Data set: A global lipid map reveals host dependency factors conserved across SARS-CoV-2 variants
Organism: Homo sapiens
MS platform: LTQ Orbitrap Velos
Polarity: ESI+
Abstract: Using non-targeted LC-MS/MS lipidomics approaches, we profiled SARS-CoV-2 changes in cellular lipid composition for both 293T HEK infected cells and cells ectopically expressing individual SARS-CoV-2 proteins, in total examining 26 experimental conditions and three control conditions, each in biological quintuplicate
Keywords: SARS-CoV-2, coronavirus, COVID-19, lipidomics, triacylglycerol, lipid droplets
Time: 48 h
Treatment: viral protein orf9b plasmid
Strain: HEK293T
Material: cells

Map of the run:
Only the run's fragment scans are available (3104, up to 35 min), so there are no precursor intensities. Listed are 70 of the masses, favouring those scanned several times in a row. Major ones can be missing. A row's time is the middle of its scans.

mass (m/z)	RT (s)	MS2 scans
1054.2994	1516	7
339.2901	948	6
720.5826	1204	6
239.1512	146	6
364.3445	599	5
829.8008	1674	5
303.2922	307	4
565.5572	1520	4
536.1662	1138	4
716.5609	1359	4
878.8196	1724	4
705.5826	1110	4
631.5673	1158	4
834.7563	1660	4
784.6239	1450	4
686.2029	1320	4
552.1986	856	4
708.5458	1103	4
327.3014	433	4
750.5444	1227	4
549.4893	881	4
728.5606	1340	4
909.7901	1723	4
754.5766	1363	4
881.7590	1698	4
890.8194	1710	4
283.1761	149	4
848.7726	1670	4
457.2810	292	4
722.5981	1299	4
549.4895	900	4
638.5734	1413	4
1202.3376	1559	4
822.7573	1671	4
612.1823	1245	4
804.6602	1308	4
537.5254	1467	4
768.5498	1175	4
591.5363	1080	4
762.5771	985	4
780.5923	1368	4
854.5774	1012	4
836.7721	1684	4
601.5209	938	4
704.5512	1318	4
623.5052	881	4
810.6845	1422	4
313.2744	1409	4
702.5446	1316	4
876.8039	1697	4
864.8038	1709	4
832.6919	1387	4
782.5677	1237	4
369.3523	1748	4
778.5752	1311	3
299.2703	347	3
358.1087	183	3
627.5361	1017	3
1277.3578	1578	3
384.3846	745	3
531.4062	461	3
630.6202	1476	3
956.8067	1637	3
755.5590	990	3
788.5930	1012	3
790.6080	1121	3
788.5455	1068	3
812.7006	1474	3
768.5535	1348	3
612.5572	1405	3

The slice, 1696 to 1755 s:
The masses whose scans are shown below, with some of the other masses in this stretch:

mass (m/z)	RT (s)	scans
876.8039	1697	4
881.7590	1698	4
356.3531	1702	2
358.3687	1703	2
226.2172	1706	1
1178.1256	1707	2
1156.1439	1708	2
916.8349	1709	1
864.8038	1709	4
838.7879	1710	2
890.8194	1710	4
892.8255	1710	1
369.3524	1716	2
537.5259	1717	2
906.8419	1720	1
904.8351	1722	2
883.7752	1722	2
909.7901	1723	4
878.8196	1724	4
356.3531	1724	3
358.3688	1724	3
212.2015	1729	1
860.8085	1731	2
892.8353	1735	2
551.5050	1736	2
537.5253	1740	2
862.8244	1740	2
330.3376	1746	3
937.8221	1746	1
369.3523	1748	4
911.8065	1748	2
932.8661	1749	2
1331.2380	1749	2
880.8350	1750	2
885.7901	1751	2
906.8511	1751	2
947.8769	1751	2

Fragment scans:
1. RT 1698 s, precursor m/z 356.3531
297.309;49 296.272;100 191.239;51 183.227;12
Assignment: The ion is C22H46NO2+.

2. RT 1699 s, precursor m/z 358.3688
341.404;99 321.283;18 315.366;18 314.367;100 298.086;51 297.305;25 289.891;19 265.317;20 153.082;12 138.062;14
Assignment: Tentative composition C22H48NO2+.

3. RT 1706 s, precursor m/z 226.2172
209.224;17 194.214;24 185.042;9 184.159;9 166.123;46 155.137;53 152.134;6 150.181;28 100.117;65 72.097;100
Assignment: Tentative composition C14H28NO+. A better scan would help confirm this. Some main peaks are unassigned, so the spectrum may be mixed.

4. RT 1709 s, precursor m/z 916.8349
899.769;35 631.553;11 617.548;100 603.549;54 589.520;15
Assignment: The ion is C58H110NO6+.

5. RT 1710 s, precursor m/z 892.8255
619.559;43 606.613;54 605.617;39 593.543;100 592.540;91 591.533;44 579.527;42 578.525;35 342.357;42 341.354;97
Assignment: The ion is C56H108NO6+. What was isolated is the M+2 isotope of that ion.

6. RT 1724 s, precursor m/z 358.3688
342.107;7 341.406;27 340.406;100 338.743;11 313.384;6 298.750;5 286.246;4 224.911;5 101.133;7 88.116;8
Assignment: Tentative composition C22H48NO2+.

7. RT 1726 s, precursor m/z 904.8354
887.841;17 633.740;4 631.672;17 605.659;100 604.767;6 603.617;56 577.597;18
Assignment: Tentative composition C57H110NO6+.

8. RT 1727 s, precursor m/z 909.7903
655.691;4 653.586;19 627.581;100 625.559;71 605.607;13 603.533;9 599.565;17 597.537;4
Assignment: The ion is C57H106NaO6+. A better scan would help confirm this.

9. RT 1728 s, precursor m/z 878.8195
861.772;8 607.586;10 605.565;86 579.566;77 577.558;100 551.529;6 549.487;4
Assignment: Tentative composition C55H108NO6+.

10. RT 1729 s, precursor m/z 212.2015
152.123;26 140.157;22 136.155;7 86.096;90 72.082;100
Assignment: Likely formula C13H25NO ([M+H]+, ion C13H26NO+).

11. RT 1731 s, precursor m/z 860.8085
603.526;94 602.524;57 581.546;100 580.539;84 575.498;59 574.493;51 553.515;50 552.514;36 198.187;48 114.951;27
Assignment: Tentative composition C55H106NO5+. A better scan would help confirm this.

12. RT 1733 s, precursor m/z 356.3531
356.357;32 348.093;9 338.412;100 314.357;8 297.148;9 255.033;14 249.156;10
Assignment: Tentative composition C22H46NO2+. Some main peaks are unassigned, so the spectrum may be mixed.

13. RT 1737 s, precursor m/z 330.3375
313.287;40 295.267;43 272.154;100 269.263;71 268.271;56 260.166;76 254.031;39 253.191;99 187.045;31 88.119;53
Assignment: Tentative composition C20H44NO2+. Some main peaks are unassigned, so the spectrum may be mixed.

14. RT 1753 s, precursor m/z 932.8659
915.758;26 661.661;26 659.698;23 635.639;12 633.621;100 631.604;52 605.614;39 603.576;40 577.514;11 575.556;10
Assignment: The ion is C59H114NO6+. Estimated probability 1.00.
Peak assignments: 633.621: C42H81O3+; 631.604: C42H79O3+

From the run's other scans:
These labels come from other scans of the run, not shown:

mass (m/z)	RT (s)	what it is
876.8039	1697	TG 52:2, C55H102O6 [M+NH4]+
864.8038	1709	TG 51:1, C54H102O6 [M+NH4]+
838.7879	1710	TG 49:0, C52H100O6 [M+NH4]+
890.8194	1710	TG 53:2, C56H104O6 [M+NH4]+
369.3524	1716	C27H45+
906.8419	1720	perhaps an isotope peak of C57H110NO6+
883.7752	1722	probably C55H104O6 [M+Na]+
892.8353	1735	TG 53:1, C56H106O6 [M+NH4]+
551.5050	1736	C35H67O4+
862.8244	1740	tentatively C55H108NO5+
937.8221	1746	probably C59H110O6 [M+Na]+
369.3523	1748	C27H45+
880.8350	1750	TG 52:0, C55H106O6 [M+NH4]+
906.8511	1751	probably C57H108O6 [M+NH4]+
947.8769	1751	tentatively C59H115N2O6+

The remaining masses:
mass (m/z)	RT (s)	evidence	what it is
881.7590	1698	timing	probably [M+Na]+ of the molecule that gives 876.8039 (TG 52:2)
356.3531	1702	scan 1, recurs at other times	probably C22H46NO2+ (perhaps background, or a peak's tail)
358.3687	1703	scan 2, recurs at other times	tentatively C22H48NO2+ (perhaps background, or a peak's tail)
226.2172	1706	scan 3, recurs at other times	tentatively C14H28NO+ (the spectrum may be mixed) (perhaps background, or a peak's tail)
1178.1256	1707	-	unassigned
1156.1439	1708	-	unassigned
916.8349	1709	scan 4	probably C58H110NO6+
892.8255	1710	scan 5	perhaps an isotope peak of C56H108NO6+
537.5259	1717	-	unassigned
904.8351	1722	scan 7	tentatively C57H110NO6+
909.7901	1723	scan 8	probably C57H106NaO6+
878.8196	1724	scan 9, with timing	probably [M+NH4]+ of the molecule that gives 883.7752 (C55H104O6)
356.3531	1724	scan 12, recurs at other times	tentatively C22H46NO2+ (the spectrum may be mixed) (perhaps background, or a peak's tail)
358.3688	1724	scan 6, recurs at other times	tentatively C22H48NO2+ (perhaps background, or a peak's tail)
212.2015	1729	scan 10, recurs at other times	probably C13H25NO [M+H]+ (perhaps background, or a peak's tail)
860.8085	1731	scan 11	tentatively C55H106NO5+
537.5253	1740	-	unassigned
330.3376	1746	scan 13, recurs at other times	tentatively C20H44NO2+ (the spectrum may be mixed) (perhaps background, or a peak's tail)
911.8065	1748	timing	probably [M+Na]+ of the molecule that gives 906.8511 (C57H108O6)
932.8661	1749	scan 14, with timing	probably [M+NH4]+ of the molecule that gives 937.8221 (C59H110O6)
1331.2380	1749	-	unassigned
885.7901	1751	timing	probably [M+Na]+ of the molecule that gives 880.8350 (TG 52:0)

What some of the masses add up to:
- At 1697 s, 2 masses probably come from one molecule, TG 52:2 (C55H102O6): 876.8039 [M+NH4]+ and 881.7590 [M+Na]+.
- At 1722 s, 2 masses probably come from one molecule, C55H104O6: 883.7752 [M+Na]+ and 878.8196 [M+NH4]+.
- At 1746 s, 2 masses probably come from one molecule, C59H110O6: 937.8221 [M+Na]+ and 932.8661 [M+NH4]+.
- At 1750 s, 2 masses probably come from one molecule, TG 52:0 (C55H106O6): 880.8350 [M+NH4]+ and 885.7901 [M+Na]+.
- At 1751 s, 2 masses probably come from one molecule, C57H108O6: 906.8511 [M+NH4]+ and 911.8065 [M+Na]+.